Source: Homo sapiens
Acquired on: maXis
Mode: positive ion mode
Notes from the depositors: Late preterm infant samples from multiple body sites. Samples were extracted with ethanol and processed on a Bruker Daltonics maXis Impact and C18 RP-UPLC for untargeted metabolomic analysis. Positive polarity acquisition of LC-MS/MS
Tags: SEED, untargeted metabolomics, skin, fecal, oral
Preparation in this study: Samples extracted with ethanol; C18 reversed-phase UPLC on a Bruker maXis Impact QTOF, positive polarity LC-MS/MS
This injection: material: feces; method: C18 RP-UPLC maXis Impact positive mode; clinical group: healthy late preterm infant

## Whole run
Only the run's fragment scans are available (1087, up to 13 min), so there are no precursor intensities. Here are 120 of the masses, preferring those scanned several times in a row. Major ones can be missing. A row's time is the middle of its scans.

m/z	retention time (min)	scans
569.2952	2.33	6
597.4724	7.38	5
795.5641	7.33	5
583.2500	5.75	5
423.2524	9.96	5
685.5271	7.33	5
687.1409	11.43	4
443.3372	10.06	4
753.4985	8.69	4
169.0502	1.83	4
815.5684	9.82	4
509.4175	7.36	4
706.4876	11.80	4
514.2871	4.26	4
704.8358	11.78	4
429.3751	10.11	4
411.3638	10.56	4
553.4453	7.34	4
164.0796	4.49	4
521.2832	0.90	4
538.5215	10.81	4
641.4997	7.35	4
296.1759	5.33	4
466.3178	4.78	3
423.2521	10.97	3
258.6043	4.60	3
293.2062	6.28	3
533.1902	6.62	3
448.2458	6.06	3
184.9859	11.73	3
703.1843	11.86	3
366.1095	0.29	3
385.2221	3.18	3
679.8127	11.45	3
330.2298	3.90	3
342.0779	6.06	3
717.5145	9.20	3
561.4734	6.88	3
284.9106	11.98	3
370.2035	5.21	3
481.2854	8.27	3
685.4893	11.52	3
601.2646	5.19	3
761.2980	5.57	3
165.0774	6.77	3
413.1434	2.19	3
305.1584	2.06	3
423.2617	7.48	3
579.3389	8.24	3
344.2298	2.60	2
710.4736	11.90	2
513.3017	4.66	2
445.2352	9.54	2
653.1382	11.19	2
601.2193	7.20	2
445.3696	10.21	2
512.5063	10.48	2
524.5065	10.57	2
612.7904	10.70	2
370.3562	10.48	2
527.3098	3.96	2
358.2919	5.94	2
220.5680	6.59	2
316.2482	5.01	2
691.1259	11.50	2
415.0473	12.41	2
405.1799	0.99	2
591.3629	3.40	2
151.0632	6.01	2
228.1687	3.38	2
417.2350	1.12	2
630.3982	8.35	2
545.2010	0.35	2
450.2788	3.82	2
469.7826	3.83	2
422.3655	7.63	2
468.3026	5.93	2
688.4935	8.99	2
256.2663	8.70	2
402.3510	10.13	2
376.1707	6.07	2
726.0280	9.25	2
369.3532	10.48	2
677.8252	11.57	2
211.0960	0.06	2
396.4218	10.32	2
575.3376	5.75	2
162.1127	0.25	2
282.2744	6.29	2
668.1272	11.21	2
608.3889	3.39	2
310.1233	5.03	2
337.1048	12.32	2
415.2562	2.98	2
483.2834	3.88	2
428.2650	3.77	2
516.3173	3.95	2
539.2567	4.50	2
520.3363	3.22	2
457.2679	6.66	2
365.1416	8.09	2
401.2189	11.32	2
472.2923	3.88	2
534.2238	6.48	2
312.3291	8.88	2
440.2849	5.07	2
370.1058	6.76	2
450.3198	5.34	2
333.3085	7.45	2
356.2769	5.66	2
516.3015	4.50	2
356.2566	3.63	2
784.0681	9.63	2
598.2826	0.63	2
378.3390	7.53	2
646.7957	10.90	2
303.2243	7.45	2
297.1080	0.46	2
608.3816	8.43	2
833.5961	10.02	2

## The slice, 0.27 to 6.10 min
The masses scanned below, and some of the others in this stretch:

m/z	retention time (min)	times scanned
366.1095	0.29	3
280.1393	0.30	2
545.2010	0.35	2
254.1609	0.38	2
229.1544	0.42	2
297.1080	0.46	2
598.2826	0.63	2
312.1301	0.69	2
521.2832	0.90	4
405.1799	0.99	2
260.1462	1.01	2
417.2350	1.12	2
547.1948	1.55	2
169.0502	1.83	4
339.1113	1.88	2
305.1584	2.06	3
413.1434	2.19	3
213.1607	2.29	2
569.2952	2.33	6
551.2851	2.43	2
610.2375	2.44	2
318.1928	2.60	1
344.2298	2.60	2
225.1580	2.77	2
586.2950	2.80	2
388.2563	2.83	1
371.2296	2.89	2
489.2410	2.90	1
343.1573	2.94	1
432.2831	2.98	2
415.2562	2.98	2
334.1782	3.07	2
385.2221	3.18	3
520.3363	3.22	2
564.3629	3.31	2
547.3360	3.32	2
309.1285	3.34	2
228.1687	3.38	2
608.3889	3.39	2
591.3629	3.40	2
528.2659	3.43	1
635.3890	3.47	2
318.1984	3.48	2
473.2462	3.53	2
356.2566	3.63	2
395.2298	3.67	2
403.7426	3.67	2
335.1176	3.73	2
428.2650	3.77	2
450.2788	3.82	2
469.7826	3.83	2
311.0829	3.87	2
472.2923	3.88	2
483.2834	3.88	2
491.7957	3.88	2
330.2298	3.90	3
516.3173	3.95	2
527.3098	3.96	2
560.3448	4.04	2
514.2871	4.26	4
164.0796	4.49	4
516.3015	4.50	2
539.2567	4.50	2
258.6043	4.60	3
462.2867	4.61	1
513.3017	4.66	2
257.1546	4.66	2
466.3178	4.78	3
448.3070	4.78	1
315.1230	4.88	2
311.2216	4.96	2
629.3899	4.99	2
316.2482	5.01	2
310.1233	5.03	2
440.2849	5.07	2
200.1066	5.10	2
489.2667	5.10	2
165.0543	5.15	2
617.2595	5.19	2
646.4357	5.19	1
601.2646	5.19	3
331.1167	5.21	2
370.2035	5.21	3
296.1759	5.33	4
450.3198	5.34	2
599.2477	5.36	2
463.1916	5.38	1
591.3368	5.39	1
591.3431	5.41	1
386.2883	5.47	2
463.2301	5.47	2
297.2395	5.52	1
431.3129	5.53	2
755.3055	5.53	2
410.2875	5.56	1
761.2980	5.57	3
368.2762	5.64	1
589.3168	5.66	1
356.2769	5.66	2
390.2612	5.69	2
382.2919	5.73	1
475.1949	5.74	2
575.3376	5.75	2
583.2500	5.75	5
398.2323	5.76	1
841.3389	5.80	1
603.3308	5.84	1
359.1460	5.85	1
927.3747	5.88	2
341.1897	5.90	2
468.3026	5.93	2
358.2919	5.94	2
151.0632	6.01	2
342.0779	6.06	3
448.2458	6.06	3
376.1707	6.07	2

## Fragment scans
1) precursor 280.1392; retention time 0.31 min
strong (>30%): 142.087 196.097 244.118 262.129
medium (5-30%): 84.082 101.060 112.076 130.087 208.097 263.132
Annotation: Fragment formulas: 262.129 C11H20NO6+, 244.118 C11H18NO5+, 196.097 C10H14NO3+, 142.087 C7H12NO2+, 130.087 C6H12NO2+, 112.076 C6H10NO+. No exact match. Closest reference: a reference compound, CC(CO)NC(C=O)C(O)C(O)C(O)CO ([M+H]+ 238.1285), shifted by +42.0106 (+C2H2O). Formula C11H21NO7, [M+H]+. The scaffold is a hypothesis.

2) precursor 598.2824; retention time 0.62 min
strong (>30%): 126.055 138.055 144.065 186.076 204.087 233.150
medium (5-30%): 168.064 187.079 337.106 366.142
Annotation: Peaks explained: 233.150 C10H21N2O4+, 204.087 C8H14NO5+, 186.076 C8H12NO4+. Ion C24H44N3O14+, likely [M+H]+ of C24H43N3O14; structure open. (p = 0.98). Likely class: Organooxygen compounds.
Ranked candidates for C24H43N3O14 [M+H]+:
CCC(C)C(NC(=O)C(N)C(C)OC1OC(CO)C(O)C(OC2OC(CO)C(O)C(O)C2O)C1NC(C)=O)C(=O)O (in silico) 0.08
CC(=O)NC1C(OC(C)C(N)C(=O)NC(CC(C)C)C(=O)O)OC(CO)C(O)C1OC1OC(CO)C(O)C(O)C1O (in silico) 0.04
none of these 0.88

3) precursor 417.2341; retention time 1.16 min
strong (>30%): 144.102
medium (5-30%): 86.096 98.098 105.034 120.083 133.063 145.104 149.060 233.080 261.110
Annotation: Small ions: 98.098 C6H12N+, 86.096 C5H12N+. No confident formula. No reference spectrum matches.

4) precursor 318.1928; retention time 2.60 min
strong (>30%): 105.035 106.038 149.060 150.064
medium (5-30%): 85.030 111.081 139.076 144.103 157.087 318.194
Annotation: Peaks explained: 149.060 C9H9O2+, 105.035 C7H5O+, 85.030 C4H5O2+. Composition C15H28NO6+; not identified further. (p = 0.99)

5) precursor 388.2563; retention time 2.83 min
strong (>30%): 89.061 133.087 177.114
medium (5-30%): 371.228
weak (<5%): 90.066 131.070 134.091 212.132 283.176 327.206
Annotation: Neutral losses: NH3 to 371.228. Fragment formulas: 177.114 C8H17O4+, 133.087 C6H13O3+, 89.061 C4H9O2+. [M+NH4]+ of C16H34O9, probably Octaethylene glycol, OCCOCCOCCOCCOCCOCCOCCOCCO. (p = 0.88). Likely class: Organooxygen compounds.
Ranked candidates for C16H34O9 [M+NH4]+:
Octaethylene glycol, OCCOCCOCCOCCOCCOCCOCCOCCO 0.88
none of these 0.12

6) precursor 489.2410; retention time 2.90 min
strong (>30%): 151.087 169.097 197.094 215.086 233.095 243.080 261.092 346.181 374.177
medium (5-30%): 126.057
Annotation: Small ions: 126.057 C6H8NO2+. No confident formula. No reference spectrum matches.

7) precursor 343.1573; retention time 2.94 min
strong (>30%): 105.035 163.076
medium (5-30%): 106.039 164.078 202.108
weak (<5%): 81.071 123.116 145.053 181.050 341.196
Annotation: Tentatively Di(propylene glycol) dibenzoate, CC(COCC(C)OC(=O)c1ccccc1)OC(=O)c1ccccc1 or a related isomer (C20H22O5, [M+H]+). This scan alone may not settle the call. (p = 0.55).
Ranked candidates for C20H22O5 [M+H]+:
Di(propylene glycol) dibenzoate, CC(COCC(C)OC(=O)c1ccccc1)OC(=O)c1ccccc1 0.33
2-(2-benzoyloxypropoxy)propyl benzoate, CC(COC(=O)c1ccccc1)OCC(C)OC(=O)c1ccccc1 0.21
3-(3-benzoyloxypropoxy)propyl benzoate, O=C(OCCCOCCCOC(=O)c1ccccc1)c1ccccc1 0.10
3-(2-benzoyloxypropoxy)propyl benzoate, CC(COCCCOC(=O)c1ccccc1)OC(=O)c1ccccc1 0.03
none of these 0.33

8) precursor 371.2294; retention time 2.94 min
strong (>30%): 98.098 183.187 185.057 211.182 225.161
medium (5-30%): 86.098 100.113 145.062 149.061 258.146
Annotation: Elutes with scan 5, and the two masses fit one molecule, C16H34O9, as [M+NH4]+ there and [M+H]+ here. That would make the ion C16H35O9+.

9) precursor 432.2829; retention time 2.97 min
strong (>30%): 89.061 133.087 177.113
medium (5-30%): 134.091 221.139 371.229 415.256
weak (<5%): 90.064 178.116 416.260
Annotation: Neutral losses: NH3 to 415.256. Peaks explained: 133.087 C6H13O3+, 89.061 C4H9O2+. [M+NH4]+ of C18H38O10, probably Nonaethylene glycol, OCCOCCOCCOCCOCCOCCOCCOCCOCCO. (p = 0.86). Likely class: Organooxygen compounds.
Ranked candidates for C18H38O10 [M+NH4]+:
Nonaethylene glycol, OCCOCCOCCOCCOCCOCCOCCOCCOCCO 0.86
none of these 0.14

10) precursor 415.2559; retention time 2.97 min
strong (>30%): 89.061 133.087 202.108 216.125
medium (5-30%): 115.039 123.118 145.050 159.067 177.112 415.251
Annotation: Comes out with scan 9, and the two masses fit one molecule, C18H38O10, as [M+NH4]+ there and [M+H]+ here. So this ion is probably C18H39O10+.

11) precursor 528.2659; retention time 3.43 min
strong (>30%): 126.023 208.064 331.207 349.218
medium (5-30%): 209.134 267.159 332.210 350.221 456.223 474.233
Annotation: Assigned ions: 208.064 C7H14NO4S+, 126.023 C2H8NO3S+. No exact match. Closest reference: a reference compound, CC(CCC(=O)NCCS(=O)(=O)O)C1CCC2C3C(O)CC4CC(=O)CCC4(C)C3CC(O)C12C ([M+H]+ 514.2833), shifted by +13.9793 (+O -H2). Formula C26H41NO8S, [M+H]+. Treat the relationship as a lead only.

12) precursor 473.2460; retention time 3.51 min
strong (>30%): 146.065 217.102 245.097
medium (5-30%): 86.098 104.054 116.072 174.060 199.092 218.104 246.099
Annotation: Fragment formulas: 174.060 C7H12NO2S+, 146.065 C6H12NOS+, 104.054 C4H10NS+. Ion C21H37N4O6S+, likely [M+H]+ of C21H36N4O6S; structure open. (p = 0.98).
Ranked candidates for C21H36N4O6S [M+H]+:
CCC(C)C(NC(=O)C(C)NC(=O)C(CCSC)NC(C)=O)C(=O)N1CCCC1C(=O)O (in silico) 0.09
CSCCC(NC(C)=O)C(=O)NC(C)C(=O)NC(CC(C)C)C(=O)N1CCCC1C(=O)O (in silico) 0.05
none of these 0.86

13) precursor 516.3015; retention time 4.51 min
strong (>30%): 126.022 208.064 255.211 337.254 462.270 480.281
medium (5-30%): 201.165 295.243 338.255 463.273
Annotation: Assigned ions: 480.281 C26H42NO5S+, 462.270 C26H40NO4S+, 208.064 C7H14NO4S+, 126.022 C2H8NO3S+. Ion C26H46NO7S+, likely [M+H]+ of C26H45NO7S; structure open. (p = 0.98). Likely class: Steroids and steroid derivatives.
Ranked candidates for C26H45NO7S [M+H]+:
CC(C(O)CC(=O)NCCS(=O)(=O)O)C1CCC2C3C(O)CC4CC(O)CCC4(C)C3CCC12C (in silico) 0.19
none of these 0.81

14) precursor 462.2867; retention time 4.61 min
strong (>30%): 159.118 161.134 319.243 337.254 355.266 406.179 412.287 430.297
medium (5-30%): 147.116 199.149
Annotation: Fragment formulas: 355.266 C24H35O2+, 337.254 C24H33O+, 159.118 C12H15+. Ion C26H40NO6+, likely [M+H]+ of C26H39NO6; structure open. (p = 0.72)

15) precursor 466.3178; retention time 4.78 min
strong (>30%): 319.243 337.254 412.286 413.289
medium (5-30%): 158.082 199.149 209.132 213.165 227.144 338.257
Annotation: Peaks explained: 412.286 C26H38NO3+, 337.254 C24H33O+, 319.243 C24H31+, 227.144 C16H19O+. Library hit: glycocholic acid; C26H43NO6; [M+H]+; CC(CCC(=O)NCC(=O)O)C1CCC2C3C(O)CC4CC(O)CCC4(C)C3CC(O)C12C. The spectrum does not separate it from glycohyocholic acid (CC(CCC(=O)NCC(=O)O)C1CCC2C3C(O)C(O)C4CC(O)CCC4(C)C3CCC12C). Class: Steroids and steroid derivatives.

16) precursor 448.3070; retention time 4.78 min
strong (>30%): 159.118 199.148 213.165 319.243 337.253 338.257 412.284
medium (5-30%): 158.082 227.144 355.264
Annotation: Elutes with scan 15, and the two masses fit one molecule, C26H43NO6, as [M+H]+ there and [M+H-H2O]+ here. The ion is then C26H42NO5+.

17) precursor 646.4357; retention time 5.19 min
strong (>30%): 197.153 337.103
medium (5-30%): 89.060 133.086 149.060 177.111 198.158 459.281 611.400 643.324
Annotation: Fragments: 197.153 C12H21O2+, 133.086 C6H13O3+. Best ion formula, uncertain: C30H64NO13+. (p = 0.60)

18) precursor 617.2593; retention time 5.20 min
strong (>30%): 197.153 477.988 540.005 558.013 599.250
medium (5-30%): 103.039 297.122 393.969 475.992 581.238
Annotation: Neutral losses: H2O to 599.250, 2 H2O to 581.238. Fragments: 599.250 C33H35N4O7+, 197.153 C12H21O2+. Best ion formula, uncertain: C33H37N4O8+. Much of the strong signal is not assigned to this ion.

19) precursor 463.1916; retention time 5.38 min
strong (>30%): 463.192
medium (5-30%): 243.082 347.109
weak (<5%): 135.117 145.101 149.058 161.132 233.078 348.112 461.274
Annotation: Best ion formula, uncertain: C22H32NaO9+. This scan alone may not settle the call. (p = 0.68)

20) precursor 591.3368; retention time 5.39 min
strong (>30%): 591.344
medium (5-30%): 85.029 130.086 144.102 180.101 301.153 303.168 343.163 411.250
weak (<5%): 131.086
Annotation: Small ions: 85.029 C4H5O2+. No confident formula. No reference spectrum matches.

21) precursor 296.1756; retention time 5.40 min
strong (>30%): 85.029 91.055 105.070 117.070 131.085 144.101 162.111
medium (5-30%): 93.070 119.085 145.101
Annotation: Small ions: 93.070 C7H9+, 91.055 C7H7+, 85.029 C4H5O2+. Possible markers: 91.055 (benzyl or tropylium). No confident formula. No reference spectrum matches.

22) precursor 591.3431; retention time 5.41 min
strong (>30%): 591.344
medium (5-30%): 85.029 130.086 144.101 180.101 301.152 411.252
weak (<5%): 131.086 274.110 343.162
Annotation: Best ion formula, uncertain: C32H51N2O6S+. This scan alone may not settle the call. (p = 0.67)

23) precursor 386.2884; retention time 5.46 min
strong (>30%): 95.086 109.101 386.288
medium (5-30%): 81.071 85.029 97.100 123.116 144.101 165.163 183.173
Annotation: Peaks explained: 109.101 C8H13+, 95.086 C7H11+. Ion C21H40NO5+, likely [M+H]+ of C21H39NO5; structure open. (p = 0.85)

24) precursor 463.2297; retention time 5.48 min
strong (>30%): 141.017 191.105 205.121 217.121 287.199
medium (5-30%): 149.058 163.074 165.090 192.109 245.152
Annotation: Peaks explained: 287.199 C19H27O2+, 191.105 C12H15O2+, 141.017 C6H5O4+. Composition C25H35O8+; not identified further. (p = 0.98)

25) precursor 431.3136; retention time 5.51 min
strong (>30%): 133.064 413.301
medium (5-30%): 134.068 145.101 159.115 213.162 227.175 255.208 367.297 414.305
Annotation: Neutral losses: H2O to 413.301, CH2O2 + H2O to 367.297. Best ion formula, uncertain: C27H43O4+. This scan alone may not settle the call. (p = 0.84)

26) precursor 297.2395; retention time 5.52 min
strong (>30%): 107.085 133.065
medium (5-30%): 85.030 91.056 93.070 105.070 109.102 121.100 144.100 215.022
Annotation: Small ions: 109.102 C8H13+, 85.030 C4H5O2+. No confident formula. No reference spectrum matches.

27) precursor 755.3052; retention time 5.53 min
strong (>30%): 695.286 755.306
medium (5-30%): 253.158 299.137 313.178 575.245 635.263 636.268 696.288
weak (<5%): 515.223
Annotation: Neutral losses: C2H4O2 to 695.286, C6H12O6 to 575.245. No confident formula. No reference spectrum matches. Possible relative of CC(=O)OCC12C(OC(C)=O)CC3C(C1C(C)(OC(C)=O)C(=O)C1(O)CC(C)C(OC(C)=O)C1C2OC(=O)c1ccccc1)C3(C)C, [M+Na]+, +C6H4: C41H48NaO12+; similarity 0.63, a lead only.

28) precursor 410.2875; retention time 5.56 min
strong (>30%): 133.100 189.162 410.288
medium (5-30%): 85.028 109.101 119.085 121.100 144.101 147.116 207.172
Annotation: Fragment formulas: 133.100 C10H13+, 119.085 C9H11+, 109.101 C8H13+. Ion C23H40NO5+, likely [M+H]+ of C23H39NO5; structure open. (p = 0.82)

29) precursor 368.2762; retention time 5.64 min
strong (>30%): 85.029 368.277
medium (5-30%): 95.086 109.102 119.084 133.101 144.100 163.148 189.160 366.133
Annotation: Small ions: 109.102 C8H13+, 95.086 C7H11+, 85.029 C4H5O2+. No confident formula. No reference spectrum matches.

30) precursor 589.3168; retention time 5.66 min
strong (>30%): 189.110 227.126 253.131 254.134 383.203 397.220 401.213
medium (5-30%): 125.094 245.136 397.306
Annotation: No confident formula. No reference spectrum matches.

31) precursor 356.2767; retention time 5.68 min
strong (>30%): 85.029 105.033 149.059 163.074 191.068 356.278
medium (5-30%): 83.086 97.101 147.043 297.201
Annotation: Neutral losses: C3H9N to 297.201. Small ions: 97.101 C7H13+, 83.086 C6H11+. No confident formula. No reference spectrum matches.

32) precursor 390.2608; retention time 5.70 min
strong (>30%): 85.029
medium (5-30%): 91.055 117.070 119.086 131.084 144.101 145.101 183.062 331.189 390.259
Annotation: Neutral losses: C3H9N to 331.189. Fragment formulas: 331.189 C20H27O4+, 117.070 C9H9+, 85.029 C4H5O2+. Best ion formula, uncertain: C23H36NO4+. (p = 0.79)

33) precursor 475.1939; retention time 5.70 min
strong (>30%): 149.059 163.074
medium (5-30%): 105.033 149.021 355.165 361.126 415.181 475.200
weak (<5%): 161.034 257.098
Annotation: Ion C25H31O9+, likely [M+H]+ of C25H30O9; structure open. Another ion of the same compound would help confirm this. (p = 0.76)

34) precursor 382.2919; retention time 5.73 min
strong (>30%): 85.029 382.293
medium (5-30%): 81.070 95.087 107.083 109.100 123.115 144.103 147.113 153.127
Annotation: Small ions: 95.087 C7H11+, 85.029 C4H5O2+, 81.070 C6H9+. No confident formula. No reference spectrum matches.

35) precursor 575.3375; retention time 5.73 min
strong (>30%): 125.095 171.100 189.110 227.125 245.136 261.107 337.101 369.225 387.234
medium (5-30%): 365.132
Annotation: No confident formula. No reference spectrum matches.

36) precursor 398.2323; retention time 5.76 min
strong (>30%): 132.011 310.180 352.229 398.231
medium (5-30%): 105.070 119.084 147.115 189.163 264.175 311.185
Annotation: Neutral losses: CH2O2 to 352.229. No confident formula. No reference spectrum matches.

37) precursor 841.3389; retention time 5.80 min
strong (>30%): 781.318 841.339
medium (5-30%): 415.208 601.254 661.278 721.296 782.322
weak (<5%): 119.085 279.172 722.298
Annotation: Neutral losses: C2H4O2 to 781.318, C6H12O6 to 661.278. No confident formula. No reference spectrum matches.

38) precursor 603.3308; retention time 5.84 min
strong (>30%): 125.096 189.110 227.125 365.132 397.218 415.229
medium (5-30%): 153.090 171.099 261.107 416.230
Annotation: Best ion formula, uncertain: C30H49O12+. The selected precursor is its M+2 isotope peak.

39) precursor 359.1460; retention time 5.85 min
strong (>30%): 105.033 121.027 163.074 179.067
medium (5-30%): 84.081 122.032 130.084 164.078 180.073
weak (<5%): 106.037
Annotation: Small ions: 84.081 C5H10N+. No confident formula. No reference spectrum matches.

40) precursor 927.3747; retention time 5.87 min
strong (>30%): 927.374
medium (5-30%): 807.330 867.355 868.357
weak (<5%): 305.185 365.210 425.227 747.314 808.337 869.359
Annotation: Neutral losses: C2H4O2 to 867.355, C6H12O6 to 747.314. No confident formula. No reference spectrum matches.

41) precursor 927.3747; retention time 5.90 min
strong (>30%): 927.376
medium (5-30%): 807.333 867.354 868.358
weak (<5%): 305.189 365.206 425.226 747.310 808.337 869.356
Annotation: Neutral losses: C2H4O2 to 867.354, C6H12O6 to 747.310. No confident formula. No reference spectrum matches.

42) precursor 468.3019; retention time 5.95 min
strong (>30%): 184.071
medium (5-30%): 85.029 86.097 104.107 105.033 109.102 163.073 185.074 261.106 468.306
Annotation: Small ions: 109.102 C8H13+, 104.107 C5H14NO+, 86.097 C5H12N+, 85.029 C4H5O2+. Possible markers: 104.107 (choline). No confident formula. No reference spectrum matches.

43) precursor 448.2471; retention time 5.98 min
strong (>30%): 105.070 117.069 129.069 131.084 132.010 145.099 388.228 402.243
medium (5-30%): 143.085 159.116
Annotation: Neutral losses: CH2O2 to 402.243, C2H4O2 to 388.228. Formula candidates: C19H40NNaO7P+, score 0.17. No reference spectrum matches.

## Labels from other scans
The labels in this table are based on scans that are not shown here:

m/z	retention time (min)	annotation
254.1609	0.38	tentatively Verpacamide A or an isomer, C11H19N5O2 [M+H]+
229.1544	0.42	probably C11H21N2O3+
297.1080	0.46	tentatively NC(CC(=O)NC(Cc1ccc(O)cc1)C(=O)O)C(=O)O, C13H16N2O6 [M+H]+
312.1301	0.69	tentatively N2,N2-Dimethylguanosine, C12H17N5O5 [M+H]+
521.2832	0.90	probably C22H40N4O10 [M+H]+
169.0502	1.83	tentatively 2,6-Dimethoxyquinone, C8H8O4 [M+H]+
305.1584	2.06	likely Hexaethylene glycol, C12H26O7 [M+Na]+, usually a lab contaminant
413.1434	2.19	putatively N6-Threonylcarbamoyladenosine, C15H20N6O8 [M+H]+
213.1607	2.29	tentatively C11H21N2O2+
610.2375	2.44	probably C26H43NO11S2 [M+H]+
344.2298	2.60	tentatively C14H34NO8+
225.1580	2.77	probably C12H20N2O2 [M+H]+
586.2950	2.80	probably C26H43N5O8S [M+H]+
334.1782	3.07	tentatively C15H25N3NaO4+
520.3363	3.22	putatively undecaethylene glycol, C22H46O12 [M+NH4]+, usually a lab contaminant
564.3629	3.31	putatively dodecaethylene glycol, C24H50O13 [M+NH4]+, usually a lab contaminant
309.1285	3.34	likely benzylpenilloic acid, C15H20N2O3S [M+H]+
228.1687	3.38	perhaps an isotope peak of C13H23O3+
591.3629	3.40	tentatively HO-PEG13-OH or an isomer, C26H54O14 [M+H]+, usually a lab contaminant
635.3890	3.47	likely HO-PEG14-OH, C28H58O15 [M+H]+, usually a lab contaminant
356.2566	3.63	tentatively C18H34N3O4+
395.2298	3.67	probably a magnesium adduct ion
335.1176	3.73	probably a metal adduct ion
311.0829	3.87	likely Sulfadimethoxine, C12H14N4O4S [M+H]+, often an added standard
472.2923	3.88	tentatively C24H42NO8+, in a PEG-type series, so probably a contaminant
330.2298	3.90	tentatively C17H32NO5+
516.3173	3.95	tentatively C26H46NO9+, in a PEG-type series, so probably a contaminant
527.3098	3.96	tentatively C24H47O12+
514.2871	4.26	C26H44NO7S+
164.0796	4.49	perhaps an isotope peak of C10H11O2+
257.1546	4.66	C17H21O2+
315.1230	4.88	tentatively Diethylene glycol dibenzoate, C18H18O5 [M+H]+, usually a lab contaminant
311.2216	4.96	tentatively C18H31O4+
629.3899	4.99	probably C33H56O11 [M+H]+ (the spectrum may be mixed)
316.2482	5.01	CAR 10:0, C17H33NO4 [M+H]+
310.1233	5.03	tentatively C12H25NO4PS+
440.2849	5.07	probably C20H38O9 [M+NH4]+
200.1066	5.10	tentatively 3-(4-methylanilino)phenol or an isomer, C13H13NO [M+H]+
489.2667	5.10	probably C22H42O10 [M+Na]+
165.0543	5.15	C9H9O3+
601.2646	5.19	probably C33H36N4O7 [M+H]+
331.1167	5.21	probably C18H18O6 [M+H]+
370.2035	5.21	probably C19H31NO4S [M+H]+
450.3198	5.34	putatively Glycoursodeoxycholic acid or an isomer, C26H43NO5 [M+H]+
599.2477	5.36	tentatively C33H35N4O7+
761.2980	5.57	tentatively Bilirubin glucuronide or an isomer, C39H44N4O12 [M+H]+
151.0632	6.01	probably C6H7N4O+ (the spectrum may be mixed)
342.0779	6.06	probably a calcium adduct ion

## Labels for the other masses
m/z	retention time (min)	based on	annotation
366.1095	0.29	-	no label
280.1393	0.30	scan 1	probably C11H21NO7 [M+H]+
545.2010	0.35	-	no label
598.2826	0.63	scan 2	probably C24H43N3O14 [M+H]+
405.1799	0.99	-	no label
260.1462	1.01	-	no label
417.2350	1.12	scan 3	no label
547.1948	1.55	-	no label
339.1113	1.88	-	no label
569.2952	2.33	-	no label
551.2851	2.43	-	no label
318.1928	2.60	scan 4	C15H28NO6+
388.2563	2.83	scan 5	likely Octaethylene glycol, C16H34O9 [M+NH4]+, usually a lab contaminant
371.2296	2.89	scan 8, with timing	probably [M+H]+ of the molecule that gives 388.2563 (likely Octaethylene glycol), usually a lab contaminant
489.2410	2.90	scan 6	no label
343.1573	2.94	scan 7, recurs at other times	tentatively Di(propylene glycol) dibenzoate or an isomer, C20H22O5 [M+H]+, usually a lab contaminant (perhaps background, or a peak's tail)
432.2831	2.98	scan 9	likely Nonaethylene glycol, C18H38O10 [M+NH4]+, usually a lab contaminant
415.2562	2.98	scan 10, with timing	probably [M+H]+ of the molecule that gives 432.2831 (likely Nonaethylene glycol), usually a lab contaminant
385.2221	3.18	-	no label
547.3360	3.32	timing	probably [M+H]+ of the molecule that gives 564.3629 (putatively dodecaethylene glycol), usually a lab contaminant
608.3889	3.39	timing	probably [M+NH4]+ of the molecule that gives 591.3629 (tentatively HO-PEG13-OH or an isomer), usually a lab contaminant
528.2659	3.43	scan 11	probably C26H41NO8S [M+H]+
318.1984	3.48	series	likely a PEG-type polymer or detergent, one of a series with steps of C2H4O
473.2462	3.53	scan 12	probably C21H36N4O6S [M+H]+
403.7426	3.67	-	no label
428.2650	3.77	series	likely a PEG-type polymer or detergent, one of a series with steps of C2H4O
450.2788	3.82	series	likely a PEG-type polymer or detergent, one of a series with steps of C2H4O
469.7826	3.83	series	likely a PEG-type polymer or detergent, one of a series with steps of C2H4O
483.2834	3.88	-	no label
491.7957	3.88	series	likely a PEG-type polymer or detergent, one of a series with steps of C2H4O
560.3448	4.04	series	likely a PEG-type polymer or detergent, one of a series with steps of C2H4O
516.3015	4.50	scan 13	probably C26H45NO7S [M+H]+
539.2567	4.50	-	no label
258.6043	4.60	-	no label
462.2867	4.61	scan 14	probably C26H39NO6 [M+H]+
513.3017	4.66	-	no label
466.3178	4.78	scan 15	putatively glycocholic acid or an isomer, C26H43NO6 [M+H]+
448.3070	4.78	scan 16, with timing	probably [M+H-H2O]+ of the molecule that gives 466.3178 (putatively glycocholic acid or an isomer)
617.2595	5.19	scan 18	tentatively C33H37N4O8+ (the spectrum may be mixed)
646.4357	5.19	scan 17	tentatively C30H64NO13+
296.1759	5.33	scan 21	no label
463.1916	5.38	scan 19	tentatively C22H32NaO9+
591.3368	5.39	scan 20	no label
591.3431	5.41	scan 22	tentatively C32H51N2O6S+
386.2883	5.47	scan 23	probably C21H39NO5 [M+H]+
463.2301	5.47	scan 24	C25H35O8+
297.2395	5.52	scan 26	no label
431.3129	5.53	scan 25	tentatively C27H43O4+
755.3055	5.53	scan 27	no label
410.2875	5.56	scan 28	probably C23H39NO5 [M+H]+
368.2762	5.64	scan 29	no label
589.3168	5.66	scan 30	no label
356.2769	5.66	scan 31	no label
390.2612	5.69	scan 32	tentatively C23H36NO4+
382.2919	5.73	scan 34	no label
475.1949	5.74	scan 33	probably C25H30O9 [M+H]+
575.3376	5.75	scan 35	no label
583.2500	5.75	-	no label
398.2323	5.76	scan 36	no label
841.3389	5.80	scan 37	no label
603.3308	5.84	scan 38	perhaps an isotope peak of C30H49O12+
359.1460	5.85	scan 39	no label
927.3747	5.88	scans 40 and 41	no label
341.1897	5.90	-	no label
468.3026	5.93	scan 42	no label
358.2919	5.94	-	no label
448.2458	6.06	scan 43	no label
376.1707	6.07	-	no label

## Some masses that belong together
- At 2.83 min, 2 masses probably come from one molecule, likely Octaethylene glycol (C16H34O9), usually a lab contaminant: 388.2563 [M+NH4]+ and 371.2296 [M+H]+.
- At 2.98 min, 2 masses probably come from one molecule, likely Nonaethylene glycol (C18H38O10), usually a lab contaminant: 432.2831 [M+NH4]+ and 415.2562 [M+H]+.
- At 3.31 min, 2 masses probably come from one molecule, putatively dodecaethylene glycol (C24H50O13), usually a lab contaminant: 564.3629 [M+NH4]+ and 547.3360 [M+H]+.
- At 3.40 min, 2 masses probably come from one molecule, tentatively HO-PEG13-OH or an isomer (C26H54O14), usually a lab contaminant: 591.3629 [M+H]+ and 608.3889 [M+NH4]+.
- At 4.78 min, 2 masses probably come from one molecule, putatively glycocholic acid or an isomer (C26H43NO6): 466.3178 [M+H]+ and 448.3070 [M+H-H2O]+.